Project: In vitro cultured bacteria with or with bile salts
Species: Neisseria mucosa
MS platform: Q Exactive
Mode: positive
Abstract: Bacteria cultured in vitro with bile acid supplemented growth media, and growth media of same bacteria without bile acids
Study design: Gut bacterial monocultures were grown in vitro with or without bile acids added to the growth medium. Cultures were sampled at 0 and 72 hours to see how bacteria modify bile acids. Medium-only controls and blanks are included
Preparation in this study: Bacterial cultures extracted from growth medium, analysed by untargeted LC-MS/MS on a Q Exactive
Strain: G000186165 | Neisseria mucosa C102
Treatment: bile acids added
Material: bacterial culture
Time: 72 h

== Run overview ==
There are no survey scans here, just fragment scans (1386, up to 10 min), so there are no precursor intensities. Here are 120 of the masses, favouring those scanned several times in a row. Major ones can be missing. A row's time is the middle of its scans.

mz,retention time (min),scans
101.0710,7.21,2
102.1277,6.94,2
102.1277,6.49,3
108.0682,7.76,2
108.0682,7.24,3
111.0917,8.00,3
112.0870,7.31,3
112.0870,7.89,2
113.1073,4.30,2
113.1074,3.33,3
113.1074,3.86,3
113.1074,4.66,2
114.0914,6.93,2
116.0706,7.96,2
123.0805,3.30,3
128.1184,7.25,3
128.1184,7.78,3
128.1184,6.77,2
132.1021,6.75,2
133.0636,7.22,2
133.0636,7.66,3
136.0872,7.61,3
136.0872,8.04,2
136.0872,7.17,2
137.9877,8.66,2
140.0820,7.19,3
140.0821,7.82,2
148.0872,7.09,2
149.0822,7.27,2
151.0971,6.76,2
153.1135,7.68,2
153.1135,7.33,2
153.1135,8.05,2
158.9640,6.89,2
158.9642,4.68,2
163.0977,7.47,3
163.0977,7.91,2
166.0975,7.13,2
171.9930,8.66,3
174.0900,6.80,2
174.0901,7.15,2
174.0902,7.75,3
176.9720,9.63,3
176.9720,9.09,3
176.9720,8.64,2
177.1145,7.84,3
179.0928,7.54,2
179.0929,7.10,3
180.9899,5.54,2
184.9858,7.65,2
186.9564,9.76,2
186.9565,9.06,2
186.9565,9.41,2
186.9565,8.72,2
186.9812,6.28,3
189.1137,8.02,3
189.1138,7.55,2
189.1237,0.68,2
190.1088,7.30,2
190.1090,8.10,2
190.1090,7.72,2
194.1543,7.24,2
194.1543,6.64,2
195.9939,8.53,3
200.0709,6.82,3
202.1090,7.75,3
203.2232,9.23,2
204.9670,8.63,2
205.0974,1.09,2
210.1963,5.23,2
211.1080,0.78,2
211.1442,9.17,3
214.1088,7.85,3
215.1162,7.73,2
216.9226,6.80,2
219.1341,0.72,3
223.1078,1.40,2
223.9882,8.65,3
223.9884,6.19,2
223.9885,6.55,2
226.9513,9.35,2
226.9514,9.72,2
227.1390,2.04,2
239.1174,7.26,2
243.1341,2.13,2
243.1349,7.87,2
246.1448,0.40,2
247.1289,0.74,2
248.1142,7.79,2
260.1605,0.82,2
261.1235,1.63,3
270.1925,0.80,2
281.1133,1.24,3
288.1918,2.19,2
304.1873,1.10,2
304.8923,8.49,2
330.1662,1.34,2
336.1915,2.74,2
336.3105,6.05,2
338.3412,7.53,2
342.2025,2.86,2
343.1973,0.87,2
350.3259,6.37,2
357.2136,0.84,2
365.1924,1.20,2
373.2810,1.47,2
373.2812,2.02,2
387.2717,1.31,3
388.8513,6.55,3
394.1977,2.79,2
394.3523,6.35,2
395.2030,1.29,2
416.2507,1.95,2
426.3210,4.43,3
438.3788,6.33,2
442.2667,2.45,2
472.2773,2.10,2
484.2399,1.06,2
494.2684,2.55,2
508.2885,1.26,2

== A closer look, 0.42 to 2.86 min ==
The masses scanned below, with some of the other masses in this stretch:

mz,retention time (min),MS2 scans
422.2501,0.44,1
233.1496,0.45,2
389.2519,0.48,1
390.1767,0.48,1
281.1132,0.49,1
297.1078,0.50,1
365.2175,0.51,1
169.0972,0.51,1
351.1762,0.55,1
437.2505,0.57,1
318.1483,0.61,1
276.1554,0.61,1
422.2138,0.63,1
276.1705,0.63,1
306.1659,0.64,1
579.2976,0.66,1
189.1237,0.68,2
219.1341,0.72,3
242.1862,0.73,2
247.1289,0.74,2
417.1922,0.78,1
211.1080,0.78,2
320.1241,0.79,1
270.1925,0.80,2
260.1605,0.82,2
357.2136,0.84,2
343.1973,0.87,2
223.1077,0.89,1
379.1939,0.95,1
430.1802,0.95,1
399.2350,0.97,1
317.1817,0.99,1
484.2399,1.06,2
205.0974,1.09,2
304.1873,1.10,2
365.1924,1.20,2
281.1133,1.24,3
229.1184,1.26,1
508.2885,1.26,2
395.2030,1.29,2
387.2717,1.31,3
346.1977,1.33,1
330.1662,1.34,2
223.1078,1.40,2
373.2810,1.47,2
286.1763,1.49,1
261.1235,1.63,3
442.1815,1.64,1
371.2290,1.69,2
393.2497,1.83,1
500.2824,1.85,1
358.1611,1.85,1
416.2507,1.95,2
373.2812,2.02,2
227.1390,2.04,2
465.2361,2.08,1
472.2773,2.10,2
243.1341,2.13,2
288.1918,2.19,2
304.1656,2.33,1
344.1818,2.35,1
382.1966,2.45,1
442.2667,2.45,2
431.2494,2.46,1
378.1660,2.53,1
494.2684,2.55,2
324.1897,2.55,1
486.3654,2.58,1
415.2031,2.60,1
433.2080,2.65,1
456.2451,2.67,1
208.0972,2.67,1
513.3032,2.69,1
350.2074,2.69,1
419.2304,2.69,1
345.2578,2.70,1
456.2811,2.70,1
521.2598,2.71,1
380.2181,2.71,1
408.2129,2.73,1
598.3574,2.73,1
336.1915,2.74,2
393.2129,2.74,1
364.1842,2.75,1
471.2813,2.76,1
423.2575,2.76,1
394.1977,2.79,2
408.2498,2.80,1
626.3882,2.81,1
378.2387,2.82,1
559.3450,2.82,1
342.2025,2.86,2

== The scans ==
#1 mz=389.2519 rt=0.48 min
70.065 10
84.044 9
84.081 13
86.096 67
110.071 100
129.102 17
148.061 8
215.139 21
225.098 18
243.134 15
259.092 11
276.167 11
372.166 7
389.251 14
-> Low-mass fragments fit 129.102 C6H13N2O+, 110.071 C5H8N3+, 86.096 C5H12N+, 84.081 C5H10N+, 84.044 C4H6NO+, 70.065 C4H8N+. No confident formula. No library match.

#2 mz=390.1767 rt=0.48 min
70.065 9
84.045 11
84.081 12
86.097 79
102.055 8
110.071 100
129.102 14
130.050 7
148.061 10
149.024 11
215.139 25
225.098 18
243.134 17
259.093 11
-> Tentatively NC(Cc1cnc[nH]1)C(=O)NC(CO)C(=O)NC(Cc1ccccc1)C(=O)O or a related isomer (C18H23N5O5, [M+H]+). (p = 0.63).
Annotated peaks: 70.065 C4H8N+; 84.045 C4H6NO+; 84.081 C5H10N+; 86.097 C5H12N+; 102.055 C4H8NO2+; 110.071 C5H8N3+; 129.102 C6H13N2O+; 130.050 C5H8NO3+; 148.061 C5H10NO4+; 149.024 C8H5O3+; 215.139 C10H19N2O3+; 225.098 C9H13N4O3+; 243.134 C11H19N2O4+; 259.093 C8H13N5O5+•

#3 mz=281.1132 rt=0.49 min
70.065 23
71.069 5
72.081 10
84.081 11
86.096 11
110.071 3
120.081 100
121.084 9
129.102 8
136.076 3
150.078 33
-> [M+H]+ of C13H16N2O5; probably H-phe-asp-oh, NC(Cc1ccccc1)C(=O)NC(CC(=O)O)C(=O)O or a near isomer. (p = 0.71). Likely class: Carboxylic acids and derivatives.
Annotated peaks: 70.065 C4H8N+; 72.081 C4H10N+; 84.081 C5H10N+; 86.096 C5H12N+; 120.081 C8H10N+; 129.102 C6H13N2O+

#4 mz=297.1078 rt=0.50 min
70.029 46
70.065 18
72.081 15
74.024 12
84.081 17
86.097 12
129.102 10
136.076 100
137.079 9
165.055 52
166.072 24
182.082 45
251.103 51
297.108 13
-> [M+H]+ of C13H16N2O6; best candidate, uncertain: NC(CC(=O)NC(Cc1ccc(O)cc1)C(=O)O)C(=O)O. (p = 0.61).
Ranked candidates for C13H16N2O6 [M+H]+: NC(CC(=O)NC(Cc1ccc(O)cc1)C(=O)O)C(=O)O 0.61; Aspartyltyrosine, NC(CC(=O)O)C(=O)NC(Cc1ccc(O)cc1)C(=O)O 0.09; other 0.30
Annotated peaks: 70.029 C3H4NO+; 70.065 C4H8N+; 72.081 C4H10N+; 74.024 C2H4NO2+; 84.081 C5H10N+; 86.097 C5H12N+; 129.102 C6H13N2O+; 136.076 C8H10NO+; 165.055 C9H9O3+; 182.082 C9H12NO3+; 251.103 C12H15N2O4+; 297.108 C13H17N2O6+ (precursor)

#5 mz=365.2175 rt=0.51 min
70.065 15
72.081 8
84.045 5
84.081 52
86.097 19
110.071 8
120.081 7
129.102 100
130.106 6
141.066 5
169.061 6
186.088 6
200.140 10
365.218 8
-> Likely formula C18H28N4O4 ([M+H]+, ion C18H29N4O4+). (p = 0.95).
Ranked candidates for C18H28N4O4 [M+H]+: Ala-Lys-Phe, CC(N)C(=O)NC(CCCCN)C(=O)NC(Cc1ccccc1)C(=O)O 0.05; Lys-Ala-Phe, CC(NC(=O)C(N)CCCCN)C(=O)NC(Cc1ccccc1)C(=O)O 0.05; Phe-Ala-Lys, CC(NC(=O)C(N)Cc1ccccc1)C(=O)NC(CCCCN)C(=O)O 0.04; alanylphenylalanyllysine, CC(N)C(=O)NC(Cc1ccccc1)C(=O)NC(CCCCN)C(=O)O 0.03; other 0.83
Annotated peaks: 70.065 C4H8N+; 72.081 C4H10N+; 84.045 C4H6NO+; 84.081 C5H10N+; 86.097 C5H12N+; 110.071 C5H8N3+; 120.081 C8H10N+; 129.102 C6H13N2O+; 141.066 C6H9N2O2+; 169.061 C7H9N2O3+; 186.088 C7H12N3O3+; 200.140 C9H18N3O2+; 365.218 C18H29N4O4+ (precursor)

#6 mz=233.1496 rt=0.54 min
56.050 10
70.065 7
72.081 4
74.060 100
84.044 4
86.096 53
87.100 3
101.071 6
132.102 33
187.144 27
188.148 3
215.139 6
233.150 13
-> Likely formula C10H20N2O4 ([M+H]+, ion C10H21N2O4+). (p = 0.98). Likely class: Carboxylic acids and derivatives.
Annotated peaks: 56.050 C3H6N+; 70.065 C4H8N+; 74.060 C3H8NO+; 86.096 C5H12N+; 101.071 C4H9N2O+; 132.102 C6H14NO2+; 187.144 C9H19N2O2+; 215.139 C10H19N2O3+; 233.150 C10H21N2O4+ (precursor)

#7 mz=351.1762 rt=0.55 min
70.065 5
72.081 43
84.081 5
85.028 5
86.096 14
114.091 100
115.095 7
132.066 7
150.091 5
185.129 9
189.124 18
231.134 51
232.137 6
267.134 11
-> Likely formula C14H26N2O8 ([M+H]+, ion C14H27N2O8+). (p = 0.81).
Ranked candidates for C14H26N2O8 [M+H]+: CC(NC(=O)C(NC1OC(CO)C(O)C(O)C1O)C(C)C)C(=O)O (in silico) 0.10; other 0.90
Annotated peaks: 70.065 C4H8N+; 72.081 C4H10N+; 84.081 C5H10N+; 85.028 C4H5O2+; 86.096 C5H12N+; 114.091 C6H12NO+; 132.066 C5H10NO3+; 150.091 C9H12NO+; 185.129 C9H17N2O2+; 189.124 C8H17N2O3+; 231.134 C10H19N2O4+; 267.134 C13H19N2O4+

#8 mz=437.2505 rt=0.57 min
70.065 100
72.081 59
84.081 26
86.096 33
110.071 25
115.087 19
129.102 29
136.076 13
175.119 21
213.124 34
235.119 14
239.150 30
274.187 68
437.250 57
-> Tentatively Val-Arg-Tyr, CC(C)C(N)C(=O)NC(CCCN=C(N)N)C(=O)NC(Cc1ccc(O)cc1)C(=O)O or a related isomer (C20H32N6O5, [M+H]+). (p = 0.51).
Ranked candidates for C20H32N6O5 [M+H]+: Val-Arg-Tyr, CC(C)C(N)C(=O)NC(CCCN=C(N)N)C(=O)NC(Cc1ccc(O)cc1)C(=O)O 0.38; other 0.62
Annotated peaks: 70.065 C4H8N+; 72.081 C4H10N+; 84.081 C5H10N+; 86.096 C5H12N+; 110.071 C5H8N3+; 115.087 C5H11N2O+; 129.102 C6H13N2O+; 136.076 C8H10NO+; 175.119 C6H15N4O2+; 213.124 C10H17N2O3+; 235.119 C11H15N4O2+; 239.150 C11H19N4O2+; 274.187 C11H24N5O3+; 437.250 C20H33N6O5+ (precursor)

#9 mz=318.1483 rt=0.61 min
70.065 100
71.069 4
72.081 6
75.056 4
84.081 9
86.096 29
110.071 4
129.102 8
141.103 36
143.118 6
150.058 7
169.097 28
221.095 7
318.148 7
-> Tentatively Pro-Ala-Met, CSCCC(NC(=O)C(C)NC(=O)C1CCCN1)C(=O)O or a related isomer (C13H23N3O4S, [M+H]+). (p = 0.54). Likely class: Carboxylic acids and derivatives.
Annotated peaks: 70.065 C4H8N+; 72.081 C4H10N+; 84.081 C5H10N+; 86.096 C5H12N+; 129.102 C6H13N2O+; 141.103 C7H13N2O+; 143.118 C7H15N2O+; 150.058 C5H12NO2S+; 169.097 C8H13N2O2+; 221.095 C8H17N2O3S+; 318.148 C13H24N3O4S+ (precursor)

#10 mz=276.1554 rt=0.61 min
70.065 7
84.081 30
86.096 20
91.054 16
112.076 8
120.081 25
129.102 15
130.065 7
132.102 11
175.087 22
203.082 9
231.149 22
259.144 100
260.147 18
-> Likely formula C11H21N3O5 ([M+H]+, ion C11H22N3O5+).

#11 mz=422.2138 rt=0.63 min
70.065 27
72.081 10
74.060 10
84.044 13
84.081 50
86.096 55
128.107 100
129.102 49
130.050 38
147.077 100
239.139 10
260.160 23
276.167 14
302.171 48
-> Likely formula C17H31N3O9 ([M+H]+, ion C17H32N3O9+). (p = 0.77).
Annotated peaks: 70.065 C4H8N+; 72.081 C4H10N+; 74.060 C3H8NO+; 84.044 C4H6NO+; 84.081 C5H10N+; 86.096 C5H12N+; 128.107 C7H14NO+; 129.102 C6H13N2O+; 130.050 C5H8NO3+; 147.077 C5H11N2O3+; 239.139 C12H19N2O3+; 260.160 C11H22N3O4+; 302.171 C13H24N3O5+

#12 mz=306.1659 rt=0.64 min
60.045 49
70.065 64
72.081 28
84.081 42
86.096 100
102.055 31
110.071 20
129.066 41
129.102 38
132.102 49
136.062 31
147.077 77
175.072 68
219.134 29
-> Tentatively Ser-Ser-Ile, CCC(C)C(NC(=O)C(CO)NC(=O)C(N)CO)C(=O)O or a related isomer (C12H23N3O6, [M+H]+). (p = 0.52). Likely class: Polypeptides.
Annotated peaks: 60.045 C2H6NO+; 70.065 C4H8N+; 72.081 C4H10N+; 84.081 C5H10N+; 86.096 C5H12N+; 102.055 C4H8NO2+; 110.071 C5H8N3+; 129.066 C5H9N2O2+; 129.102 C6H13N2O+; 132.102 C6H14NO2+; 147.077 C5H11N2O3+; 175.072 C6H11N2O4+; 219.134 C9H19N2O4+

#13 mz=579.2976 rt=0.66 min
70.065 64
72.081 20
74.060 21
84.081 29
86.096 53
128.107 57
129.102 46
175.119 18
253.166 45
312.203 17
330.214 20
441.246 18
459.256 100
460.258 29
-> Low-mass fragments fit 129.102 C6H13N2O+, 128.107 C7H14NO+, 86.096 C5H12N+, 84.081 C5H10N+, 74.060 C3H8NO+, 72.081 C4H10N+, 70.065 C4H8N+. No confident formula. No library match.

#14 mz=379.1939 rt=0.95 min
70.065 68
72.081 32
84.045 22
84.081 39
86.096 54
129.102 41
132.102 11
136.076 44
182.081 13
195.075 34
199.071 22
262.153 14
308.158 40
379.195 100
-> Low-mass fragments fit 136.076 C8H10NO+, 132.102 C6H14NO2+, 129.102 C6H13N2O+, 86.096 C5H12N+, 84.081 C5H10N+, 84.045 C4H6NO+, 72.081 C4H10N+, 70.065 C4H8N+. No confident formula. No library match.

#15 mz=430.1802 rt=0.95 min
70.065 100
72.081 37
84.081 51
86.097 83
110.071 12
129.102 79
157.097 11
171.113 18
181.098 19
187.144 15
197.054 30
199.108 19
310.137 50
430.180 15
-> Tentative formulas, best first: C22H28N3O4S+, score 0.55. The first would be C22H27N3O4S as [M+H]+. Under C22H28N3O4S+: fragment formulas: 310.137 C18H20N3S+, 199.108 C9H15N2O3+, 187.144 C9H19N2O2+, 181.098 C9H13N2O2+, 171.113 C8H15N2O2+, 157.097 C7H13N2O2+, 129.102 C6H13N2O+, 110.071 C5H8N3+, 86.097 C5H12N+, 84.081 C5H10N+, 72.081 C4H10N+, 70.065 C4H8N+. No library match.

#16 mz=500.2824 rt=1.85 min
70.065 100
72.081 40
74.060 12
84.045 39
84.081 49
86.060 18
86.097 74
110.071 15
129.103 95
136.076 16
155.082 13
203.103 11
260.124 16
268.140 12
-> Low-mass fragments fit 155.082 C7H11N2O2+, 136.076 C8H10NO+, 129.103 C6H13N2O+, 110.071 C5H8N3+, 86.097 C5H12N+, 86.060 C4H8NO+, 84.081 C5H10N+, 84.045 C4H6NO+, 74.060 C3H8NO+, 72.081 C4H10N+, 70.065 C4H8N+. No confident formula. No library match.

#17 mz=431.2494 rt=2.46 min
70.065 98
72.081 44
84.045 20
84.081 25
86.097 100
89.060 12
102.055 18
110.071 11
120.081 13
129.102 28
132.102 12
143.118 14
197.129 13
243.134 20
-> Tentatively CCC(C)C(N)C(=O)NC(C)C(=O)NC(C(=O)NC(CCC(=O)O)C(=O)O)C(C)C or a related isomer (C19H34N4O7, [M+H]+). (p = 0.51).
Annotated peaks: 70.065 C4H8N+; 72.081 C4H10N+; 84.045 C4H6NO+; 84.081 C5H10N+; 86.097 C5H12N+; 89.060 C4H9O2+; 102.055 C4H8NO2+; 110.071 C5H8N3+; 120.081 C8H10N+; 129.102 C6H13N2O+; 132.102 C6H14NO2+; 143.118 C7H15N2O+; 197.129 C10H17N2O2+; 243.134 C11H19N2O4+

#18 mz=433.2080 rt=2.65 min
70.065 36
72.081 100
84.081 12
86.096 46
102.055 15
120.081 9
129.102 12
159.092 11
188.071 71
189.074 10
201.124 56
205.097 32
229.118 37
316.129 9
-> Tentatively CC(C)C(N)C(=O)NC(CCC(=O)O)C(=O)NC(Cc1c[nH]c2ccccc12)C(=O)O or a related isomer (C21H28N4O6, [M+H]+). (p = 0.52).
Ranked candidates for C21H28N4O6 [M+H]+: CC(C)C(N)C(=O)NC(CCC(=O)O)C(=O)NC(Cc1c[nH]c2ccccc12)C(=O)O 0.34; CC(C)C(NC(=O)C(N)CCC(=O)O)C(=O)NC(Cc1c[nH]c2ccccc12)C(=O)O 0.07; other 0.59
Annotated peaks: 70.065 C4H8N+; 72.081 C4H10N+; 84.081 C5H10N+; 86.096 C5H12N+; 102.055 C4H8NO2+; 120.081 C8H10N+; 129.102 C6H13N2O+; 159.092 C10H11N2+; 188.071 C11H10NO2+; 201.124 C9H17N2O3+; 205.097 C11H13N2O2+; 229.118 C10H17N2O4+; 316.129 C16H18N3O4+

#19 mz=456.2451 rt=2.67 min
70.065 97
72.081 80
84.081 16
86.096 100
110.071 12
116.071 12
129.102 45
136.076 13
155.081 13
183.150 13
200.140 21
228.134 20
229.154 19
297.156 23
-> Ion formula probably C20H34N5O7+. (p = 0.75).
Annotated peaks: 70.065 C4H8N+; 72.081 C4H10N+; 84.081 C5H10N+; 86.096 C5H12N+; 110.071 C5H8N3+; 116.071 C5H10NO2+; 129.102 C6H13N2O+; 136.076 C8H10NO+; 155.081 C7H11N2O2+; 183.150 C10H19N2O+; 200.140 C9H18N3O2+; 228.134 C10H18N3O3+; 229.154 C11H21N2O3+; 297.156 C13H21N4O4+

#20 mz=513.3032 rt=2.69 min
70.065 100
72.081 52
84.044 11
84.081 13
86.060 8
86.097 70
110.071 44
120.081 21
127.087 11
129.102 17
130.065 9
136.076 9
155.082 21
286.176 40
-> Ion formula probably C23H41N6O7+. Another ion of the same compound would help confirm this. (p = 0.84).
Annotated peaks: 70.065 C4H8N+; 72.081 C4H10N+; 84.044 C4H6NO+; 84.081 C5H10N+; 86.060 C4H8NO+; 86.097 C5H12N+; 110.071 C5H8N3+; 120.081 C8H10N+; 127.087 C6H11N2O+; 129.102 C6H13N2O+; 130.065 C9H8N+; 136.076 C8H10NO+; 155.082 C7H11N2O2+; 286.176 C13H24N3O4+

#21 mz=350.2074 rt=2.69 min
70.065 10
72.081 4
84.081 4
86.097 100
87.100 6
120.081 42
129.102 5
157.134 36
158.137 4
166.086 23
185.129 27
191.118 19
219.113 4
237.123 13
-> [M+H]+ of C18H27N3O4; probably Ile-Ala-Phe, CCC(C)C(N)C(=O)NC(C)C(=O)NC(Cc1ccccc1)C(=O)O or a near isomer. (p = 0.71). Likely class: Polypeptides.
Annotated peaks: 70.065 C4H8N+; 86.097 C5H12N+; 120.081 C8H10N+; 129.102 C6H13N2O+; 157.134 C8H17N2O+; 166.086 C9H12NO2+; 185.129 C9H17N2O2+; 191.118 C11H15N2O+; 237.123 C12H17N2O3+

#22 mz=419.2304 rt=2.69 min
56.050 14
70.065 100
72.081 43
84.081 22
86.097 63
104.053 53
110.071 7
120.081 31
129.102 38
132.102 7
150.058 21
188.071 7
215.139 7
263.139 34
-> Ion formula probably C21H31N4O5+. (p = 0.52).
Annotated peaks: 56.050 C3H6N+; 70.065 C4H8N+; 72.081 C4H10N+; 84.081 C5H10N+; 86.097 C5H12N+; 110.071 C5H8N3+; 120.081 C8H10N+; 129.102 C6H13N2O+; 132.102 C6H14NO2+; 188.071 C11H10NO2+; 215.139 C10H19N2O3+; 263.139 C14H19N2O3+

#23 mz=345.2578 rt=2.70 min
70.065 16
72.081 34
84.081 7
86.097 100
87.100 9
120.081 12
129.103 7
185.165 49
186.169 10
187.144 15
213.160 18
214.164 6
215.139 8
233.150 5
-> Likely formula C17H33N3O4 ([M+H]+, ion C17H34N3O4+). What was isolated is the M+1 isotope of that ion. (p = 0.90)

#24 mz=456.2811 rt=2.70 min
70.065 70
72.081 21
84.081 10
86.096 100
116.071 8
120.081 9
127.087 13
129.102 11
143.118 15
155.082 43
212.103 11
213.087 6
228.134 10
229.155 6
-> Likely formula C21H37N5O6 ([M+H]+, ion C21H38N5O6+). (p = 0.81).
Annotated peaks: 70.065 C4H8N+; 72.081 C4H10N+; 84.081 C5H10N+; 86.096 C5H12N+; 116.071 C5H10NO2+; 120.081 C8H10N+; 127.087 C6H11N2O+; 129.102 C6H13N2O+; 143.118 C7H15N2O+; 155.082 C7H11N2O2+; 212.103 C9H14N3O3+; 213.087 C9H13N2O4+; 228.134 C10H18N3O3+; 229.155 C11H21N2O3+

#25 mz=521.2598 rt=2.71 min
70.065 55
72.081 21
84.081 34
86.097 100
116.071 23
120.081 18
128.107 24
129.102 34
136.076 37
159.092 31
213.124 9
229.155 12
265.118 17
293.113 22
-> Likely formula C25H36N4O8 ([M+H]+, ion C25H37N4O8+). (p = 0.90). Likely class: Carboxylic acids and derivatives. This scan alone may not settle the call.
Ranked candidates for C25H36N4O8 [M+H]+: CCC(C)C(NC(=O)C(CCC(=O)O)NC(=O)C(N)Cc1ccc(O)cc1)C(=O)N1CCCC1C(=O)O (in silico) 0.06; CC(C)CC(NC(=O)C(CCC(=O)O)NC(=O)C(N)Cc1ccc(O)cc1)C(=O)N1CCCC1C(=O)O (in silico) 0.06; other 0.88
Annotated peaks: 70.065 C4H8N+; 72.081 C4H10N+; 84.081 C5H10N+; 86.097 C5H12N+; 116.071 C5H10NO2+; 120.081 C8H10N+; 128.107 C7H14NO+; 129.102 C6H13N2O+; 136.076 C8H10NO+; 159.092 C10H11N2+; 213.124 C10H17N2O3+; 229.155 C11H21N2O3+; 265.118 C13H17N2O4+; 293.113 C14H17N2O5+

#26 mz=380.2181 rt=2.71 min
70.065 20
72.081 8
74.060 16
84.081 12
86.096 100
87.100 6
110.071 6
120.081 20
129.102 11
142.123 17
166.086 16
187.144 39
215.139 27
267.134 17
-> Tentatively Ile-Thr-Phe, CCC(C)C(N)C(=O)NC(C(=O)NC(Cc1ccccc1)C(=O)O)C(C)O or a related isomer (C19H29N3O5, [M+H]+). (p = 0.56). Likely class: Polypeptides.
Annotated peaks: 70.065 C4H8N+; 72.081 C4H10N+; 74.060 C3H8NO+; 84.081 C5H10N+; 86.096 C5H12N+; 110.071 C5H8N3+; 120.081 C8H10N+; 129.102 C6H13N2O+; 142.123 C8H16NO+; 166.086 C9H12NO2+; 187.144 C9H19N2O2+; 215.139 C10H19N2O3+; 267.134 C13H19N2O4+

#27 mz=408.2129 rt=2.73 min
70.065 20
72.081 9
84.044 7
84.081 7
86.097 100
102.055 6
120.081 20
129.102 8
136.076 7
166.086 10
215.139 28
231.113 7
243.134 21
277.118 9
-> Tentatively Ile-Glu-Phe, CCC(C)C(N)C(=O)NC(CCC(=O)O)C(=O)NC(Cc1ccccc1)C(=O)O or a related isomer (C20H29N3O6, [M+H]+). (p = 0.52).
Ranked candidates for C20H29N3O6 [M+H]+: Ile-Glu-Phe, CCC(C)C(N)C(=O)NC(CCC(=O)O)C(=O)NC(Cc1ccccc1)C(=O)O 0.34; Leu-Glu-Phe, CC(C)CC(N)C(=O)NC(CCC(=O)O)C(=O)NC(Cc1ccccc1)C(=O)O 0.09; Glu-Ile-Phe, CCC(C)C(NC(=O)C(N)CCC(=O)O)C(=O)NC(Cc1ccccc1)C(=O)O 0.04; other 0.53
Annotated peaks: 70.065 C4H8N+; 72.081 C4H10N+; 84.044 C4H6NO+; 84.081 C5H10N+; 86.097 C5H12N+; 102.055 C4H8NO2+; 120.081 C8H10N+; 129.102 C6H13N2O+; 136.076 C8H10NO+; 166.086 C9H12NO2+; 215.139 C10H19N2O3+; 231.113 C13H15N2O2+; 243.134 C11H19N2O4+; 277.118 C14H17N2O4+

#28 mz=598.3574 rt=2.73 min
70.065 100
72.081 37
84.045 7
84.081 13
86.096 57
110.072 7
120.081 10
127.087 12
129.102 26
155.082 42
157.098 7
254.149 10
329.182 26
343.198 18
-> Low-mass fragments fit 157.098 C7H13N2O2+, 155.082 C7H11N2O2+, 129.102 C6H13N2O+, 127.087 C6H11N2O+, 120.081 C8H10N+, 86.096 C5H12N+, 84.081 C5H10N+, 84.045 C4H6NO+, 72.081 C4H10N+, 70.065 C4H8N+. No confident formula. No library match.

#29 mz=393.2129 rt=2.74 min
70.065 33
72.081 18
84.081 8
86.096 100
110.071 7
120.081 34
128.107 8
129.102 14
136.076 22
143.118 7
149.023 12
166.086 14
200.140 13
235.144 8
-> Likely formula C19H28N4O5 ([M+H]+, ion C19H29N4O5+). (p = 0.84). Likely class: Polypeptides. This scan alone may not settle the call.
Annotated peaks: 70.065 C4H8N+; 72.081 C4H10N+; 84.081 C5H10N+; 86.096 C5H12N+; 110.071 C5H8N3+; 120.081 C8H10N+; 128.107 C7H14NO+; 129.102 C6H13N2O+; 136.076 C8H10NO+; 143.118 C7H15N2O+; 149.023 C8H5O3+; 166.086 C9H12NO2+; 200.140 C9H18N3O2+; 235.144 C13H19N2O2+

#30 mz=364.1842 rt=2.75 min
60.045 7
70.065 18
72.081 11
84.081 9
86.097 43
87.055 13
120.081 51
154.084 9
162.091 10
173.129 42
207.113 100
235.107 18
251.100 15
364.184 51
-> Ion formula probably C16H27N3NaO5+. (p = 0.53).
Annotated peaks: 60.045 C2H6NO+; 70.065 C4H8N+; 72.081 C4H10N+; 84.081 C5H10N+; 86.097 C5H12N+; 87.055 C3H7N2O+; 120.081 C8H10N+; 154.084 C6H13NNaO2+; 162.091 C10H12NO+; 173.129 C8H17N2O2+; 207.113 C11H15N2O2+; 235.107 C12H15N2O3+; 251.100 C10H16N2NaO4+; 364.184 C16H27N3NaO5+ (precursor)

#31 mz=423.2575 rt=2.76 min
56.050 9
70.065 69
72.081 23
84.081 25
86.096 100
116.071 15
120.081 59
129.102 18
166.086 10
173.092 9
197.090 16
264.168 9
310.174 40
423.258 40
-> Ion formula probably C19H36N4NaO5+. (p = 0.56).
Annotated peaks: 56.050 C3H6N+; 70.065 C4H8N+; 72.081 C4H10N+; 84.081 C5H10N+; 86.096 C5H12N+; 116.071 C5H10NO2+; 120.081 C8H10N+; 129.102 C6H13N2O+; 166.086 C9H12NO2+; 173.092 C7H13N2O3+; 197.090 C7H14N2NaO3+; 264.168 C12H23N3NaO2+; 310.174 C13H25N3NaO4+; 423.258 C19H36N4NaO5+ (precursor)

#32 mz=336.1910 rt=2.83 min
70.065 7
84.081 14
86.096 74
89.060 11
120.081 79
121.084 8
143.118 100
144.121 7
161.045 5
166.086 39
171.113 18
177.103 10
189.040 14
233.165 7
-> Tentatively Gly-Leu-Phe, CC(C)CC(NC(=O)CN)C(=O)NC(Cc1ccccc1)C(=O)O or a related isomer (C17H25N3O4, [M+H]+). (p = 0.51).
Ranked candidates for C17H25N3O4 [M+H]+: Gly-Leu-Phe, CC(C)CC(NC(=O)CN)C(=O)NC(Cc1ccccc1)C(=O)O 0.29; Gly-Phe-Leu, CC(C)CC(NC(=O)C(Cc1ccccc1)NC(=O)CN)C(=O)O 0.05; Gly-Phe-Ile, CCC(C)C(NC(=O)C(Cc1ccccc1)NC(=O)CN)C(=O)O 0.05; Gly-Ile-Phe, CCC(C)C(NC(=O)CN)C(=O)NC(Cc1ccccc1)C(=O)O 0.05; other 0.56
Annotated peaks: 70.065 C4H8N+; 84.081 C5H10N+; 86.096 C5H12N+; 120.081 C8H10N+; 143.118 C7H15N2O+; 166.086 C9H12NO2+; 171.113 C8H15N2O2+; 177.103 C10H13N2O+; 233.165 C14H21N2O+

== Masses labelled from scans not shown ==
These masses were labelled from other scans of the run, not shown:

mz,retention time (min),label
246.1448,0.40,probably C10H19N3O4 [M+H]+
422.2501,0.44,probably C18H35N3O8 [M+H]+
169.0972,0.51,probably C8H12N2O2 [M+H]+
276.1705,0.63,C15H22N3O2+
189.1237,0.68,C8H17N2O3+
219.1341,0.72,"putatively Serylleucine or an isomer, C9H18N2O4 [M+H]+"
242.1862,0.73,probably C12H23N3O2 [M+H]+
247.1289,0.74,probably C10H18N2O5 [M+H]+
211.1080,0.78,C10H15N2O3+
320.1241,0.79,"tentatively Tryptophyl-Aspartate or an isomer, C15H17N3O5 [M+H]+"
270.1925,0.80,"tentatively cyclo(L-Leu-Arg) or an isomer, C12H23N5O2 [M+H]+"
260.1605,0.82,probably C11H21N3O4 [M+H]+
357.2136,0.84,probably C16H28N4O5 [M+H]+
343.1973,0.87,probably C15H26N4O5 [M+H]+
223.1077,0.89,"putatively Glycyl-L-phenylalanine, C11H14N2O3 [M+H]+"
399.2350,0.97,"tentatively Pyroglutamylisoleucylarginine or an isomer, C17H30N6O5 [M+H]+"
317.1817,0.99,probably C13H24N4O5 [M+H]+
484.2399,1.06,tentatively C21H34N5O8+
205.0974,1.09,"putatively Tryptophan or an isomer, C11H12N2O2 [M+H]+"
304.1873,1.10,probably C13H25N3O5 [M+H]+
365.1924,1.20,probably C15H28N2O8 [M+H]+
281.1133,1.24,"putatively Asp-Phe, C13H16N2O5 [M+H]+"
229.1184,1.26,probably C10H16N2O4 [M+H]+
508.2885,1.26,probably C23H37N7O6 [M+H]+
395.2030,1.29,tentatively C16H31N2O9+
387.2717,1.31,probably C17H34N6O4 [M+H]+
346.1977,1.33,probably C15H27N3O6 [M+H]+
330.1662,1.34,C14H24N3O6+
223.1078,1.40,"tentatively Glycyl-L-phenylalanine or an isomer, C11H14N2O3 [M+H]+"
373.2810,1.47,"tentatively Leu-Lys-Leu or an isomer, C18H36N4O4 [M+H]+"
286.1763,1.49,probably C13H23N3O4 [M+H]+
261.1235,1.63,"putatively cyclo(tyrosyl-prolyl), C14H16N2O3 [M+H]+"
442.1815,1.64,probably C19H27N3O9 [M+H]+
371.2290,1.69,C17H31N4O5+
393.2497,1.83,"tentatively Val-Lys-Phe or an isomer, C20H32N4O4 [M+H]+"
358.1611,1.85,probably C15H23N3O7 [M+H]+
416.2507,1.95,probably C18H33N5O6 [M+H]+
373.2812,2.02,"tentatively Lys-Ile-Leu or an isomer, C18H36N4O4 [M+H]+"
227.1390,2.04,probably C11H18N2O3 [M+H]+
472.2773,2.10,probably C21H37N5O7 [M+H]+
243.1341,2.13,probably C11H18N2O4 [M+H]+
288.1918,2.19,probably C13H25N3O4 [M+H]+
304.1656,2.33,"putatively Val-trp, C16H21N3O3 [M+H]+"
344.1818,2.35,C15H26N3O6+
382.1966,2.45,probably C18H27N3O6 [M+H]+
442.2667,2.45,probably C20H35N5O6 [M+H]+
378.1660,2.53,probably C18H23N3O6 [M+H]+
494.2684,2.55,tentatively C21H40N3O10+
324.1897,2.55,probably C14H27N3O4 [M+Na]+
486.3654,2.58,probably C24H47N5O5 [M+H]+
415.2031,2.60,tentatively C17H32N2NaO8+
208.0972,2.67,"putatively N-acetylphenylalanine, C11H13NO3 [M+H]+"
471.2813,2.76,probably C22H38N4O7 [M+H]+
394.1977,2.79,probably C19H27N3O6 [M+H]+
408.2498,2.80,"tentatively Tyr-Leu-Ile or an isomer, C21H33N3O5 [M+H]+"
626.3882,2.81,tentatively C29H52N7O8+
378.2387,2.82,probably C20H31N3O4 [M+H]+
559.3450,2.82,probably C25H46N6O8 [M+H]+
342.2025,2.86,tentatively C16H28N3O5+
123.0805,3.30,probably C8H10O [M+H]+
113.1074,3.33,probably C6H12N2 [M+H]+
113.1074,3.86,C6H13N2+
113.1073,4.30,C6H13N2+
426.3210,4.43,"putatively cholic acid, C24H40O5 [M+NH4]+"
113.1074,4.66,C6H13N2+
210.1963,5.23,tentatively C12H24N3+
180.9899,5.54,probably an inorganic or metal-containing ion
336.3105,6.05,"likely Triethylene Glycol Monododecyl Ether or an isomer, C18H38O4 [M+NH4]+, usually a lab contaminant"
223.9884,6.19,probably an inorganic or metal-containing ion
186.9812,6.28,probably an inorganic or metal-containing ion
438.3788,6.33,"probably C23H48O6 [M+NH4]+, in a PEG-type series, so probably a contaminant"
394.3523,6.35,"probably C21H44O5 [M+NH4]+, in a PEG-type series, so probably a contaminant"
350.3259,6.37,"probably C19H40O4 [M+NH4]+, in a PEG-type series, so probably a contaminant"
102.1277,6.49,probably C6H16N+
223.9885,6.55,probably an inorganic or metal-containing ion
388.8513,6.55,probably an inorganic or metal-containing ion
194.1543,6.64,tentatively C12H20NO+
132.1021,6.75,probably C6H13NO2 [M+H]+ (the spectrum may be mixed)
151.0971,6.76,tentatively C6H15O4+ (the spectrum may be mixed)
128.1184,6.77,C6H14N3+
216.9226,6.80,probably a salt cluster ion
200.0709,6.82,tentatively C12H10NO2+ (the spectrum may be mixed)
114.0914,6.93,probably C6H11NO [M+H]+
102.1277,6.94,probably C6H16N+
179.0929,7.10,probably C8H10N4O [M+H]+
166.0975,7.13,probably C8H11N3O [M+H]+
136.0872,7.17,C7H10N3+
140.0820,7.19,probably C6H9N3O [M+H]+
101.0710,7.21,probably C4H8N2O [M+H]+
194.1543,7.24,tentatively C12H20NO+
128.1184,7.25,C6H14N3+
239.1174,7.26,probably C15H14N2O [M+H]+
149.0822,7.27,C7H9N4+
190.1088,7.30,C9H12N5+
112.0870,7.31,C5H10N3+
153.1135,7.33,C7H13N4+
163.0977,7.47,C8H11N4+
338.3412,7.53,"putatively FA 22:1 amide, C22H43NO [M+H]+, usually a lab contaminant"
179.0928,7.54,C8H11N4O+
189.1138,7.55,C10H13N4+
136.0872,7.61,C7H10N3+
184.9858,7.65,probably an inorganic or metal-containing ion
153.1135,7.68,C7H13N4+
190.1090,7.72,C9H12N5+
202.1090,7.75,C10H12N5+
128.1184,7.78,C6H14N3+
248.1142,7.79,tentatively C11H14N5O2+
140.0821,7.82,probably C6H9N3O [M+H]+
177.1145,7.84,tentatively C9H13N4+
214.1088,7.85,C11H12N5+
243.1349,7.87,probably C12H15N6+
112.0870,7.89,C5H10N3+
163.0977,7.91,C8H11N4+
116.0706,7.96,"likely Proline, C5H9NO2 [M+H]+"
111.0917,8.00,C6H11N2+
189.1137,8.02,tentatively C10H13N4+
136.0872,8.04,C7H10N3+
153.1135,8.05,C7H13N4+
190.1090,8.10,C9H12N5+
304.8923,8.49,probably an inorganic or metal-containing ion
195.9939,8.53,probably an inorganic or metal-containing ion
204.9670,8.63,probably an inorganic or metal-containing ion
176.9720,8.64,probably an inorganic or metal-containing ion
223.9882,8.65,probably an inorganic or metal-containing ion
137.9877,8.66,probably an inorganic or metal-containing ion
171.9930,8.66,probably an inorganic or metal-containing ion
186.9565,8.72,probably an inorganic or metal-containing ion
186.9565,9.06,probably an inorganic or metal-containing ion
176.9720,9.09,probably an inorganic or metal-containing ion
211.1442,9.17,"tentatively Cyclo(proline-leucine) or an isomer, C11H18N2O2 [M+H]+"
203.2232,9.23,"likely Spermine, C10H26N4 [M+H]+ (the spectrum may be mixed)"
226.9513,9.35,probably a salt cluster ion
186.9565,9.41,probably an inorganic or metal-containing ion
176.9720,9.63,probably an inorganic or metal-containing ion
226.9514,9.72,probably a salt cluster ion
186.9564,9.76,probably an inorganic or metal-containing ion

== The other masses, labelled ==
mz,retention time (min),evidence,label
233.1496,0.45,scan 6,probably C10H20N2O4 [M+H]+
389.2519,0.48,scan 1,unknown
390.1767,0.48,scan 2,"tentatively NC(Cc1cnc[nH]1)C(=O)NC(CO)C(=O)NC(Cc1ccccc1)C(=O)O or an isomer, C18H23N5O5 [M+H]+"
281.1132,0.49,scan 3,"likely H-phe-asp-oh or an isomer, C13H16N2O5 [M+H]+"
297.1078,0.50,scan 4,"tentatively NC(CC(=O)NC(Cc1ccc(O)cc1)C(=O)O)C(=O)O, C13H16N2O6 [M+H]+"
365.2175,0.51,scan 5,probably C18H28N4O4 [M+H]+
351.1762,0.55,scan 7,probably C14H26N2O8 [M+H]+
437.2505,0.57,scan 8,"tentatively Val-Arg-Tyr or an isomer, C20H32N6O5 [M+H]+"
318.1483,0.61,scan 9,"tentatively Pro-Ala-Met or an isomer, C13H23N3O4S [M+H]+"
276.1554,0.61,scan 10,probably C11H21N3O5 [M+H]+
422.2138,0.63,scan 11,probably C17H31N3O9 [M+H]+
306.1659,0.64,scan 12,"tentatively Ser-Ser-Ile or an isomer, C12H23N3O6 [M+H]+"
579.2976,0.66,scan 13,unknown
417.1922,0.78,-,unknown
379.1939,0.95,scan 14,unknown
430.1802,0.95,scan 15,unknown
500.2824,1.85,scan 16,unknown
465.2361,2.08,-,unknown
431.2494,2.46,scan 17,"tentatively CCC(C)C(N)C(=O)NC(C)C(=O)NC(C(=O)NC(CCC(=O)O)C(=O)O)C(C)C or an isomer, C19H34N4O7 [M+H]+"
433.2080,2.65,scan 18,"tentatively CC(C)C(N)C(=O)NC(CCC(=O)O)C(=O)NC(Cc1c[nH]c2ccccc12)C(=O)O or an isomer, C21H28N4O6 [M+H]+"
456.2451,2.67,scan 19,tentatively C20H34N5O7+
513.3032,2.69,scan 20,tentatively C23H41N6O7+
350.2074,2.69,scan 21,"likely Ile-Ala-Phe or an isomer, C18H27N3O4 [M+H]+"
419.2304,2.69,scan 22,tentatively C21H31N4O5+
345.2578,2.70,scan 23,perhaps an isotope peak of C17H34N3O4+
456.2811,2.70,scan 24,probably C21H37N5O6 [M+H]+
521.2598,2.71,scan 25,probably C25H36N4O8 [M+H]+
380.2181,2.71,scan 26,"tentatively Ile-Thr-Phe or an isomer, C19H29N3O5 [M+H]+"
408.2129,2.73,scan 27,"tentatively Ile-Glu-Phe or an isomer, C20H29N3O6 [M+H]+"
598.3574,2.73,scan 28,unknown
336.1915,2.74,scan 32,"tentatively Gly-Leu-Phe or an isomer, C17H25N3O4 [M+H]+"
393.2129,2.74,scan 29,probably C19H28N4O5 [M+H]+
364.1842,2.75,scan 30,tentatively C16H27N3NaO5+
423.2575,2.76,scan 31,tentatively C19H36N4NaO5+
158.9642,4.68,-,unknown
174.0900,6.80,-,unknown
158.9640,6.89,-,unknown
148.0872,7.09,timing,probably [M+H-H2O]+ of the molecule that gives 166.0975 (C8H11N3O)
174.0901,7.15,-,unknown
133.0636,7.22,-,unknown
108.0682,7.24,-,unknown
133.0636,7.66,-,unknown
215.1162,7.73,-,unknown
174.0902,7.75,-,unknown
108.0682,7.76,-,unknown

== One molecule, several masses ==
- At 7.13 min, 2 masses probably come from one molecule, C8H11N3O: 166.0975 [M+H]+ and 148.0872 [M+H-H2O]+.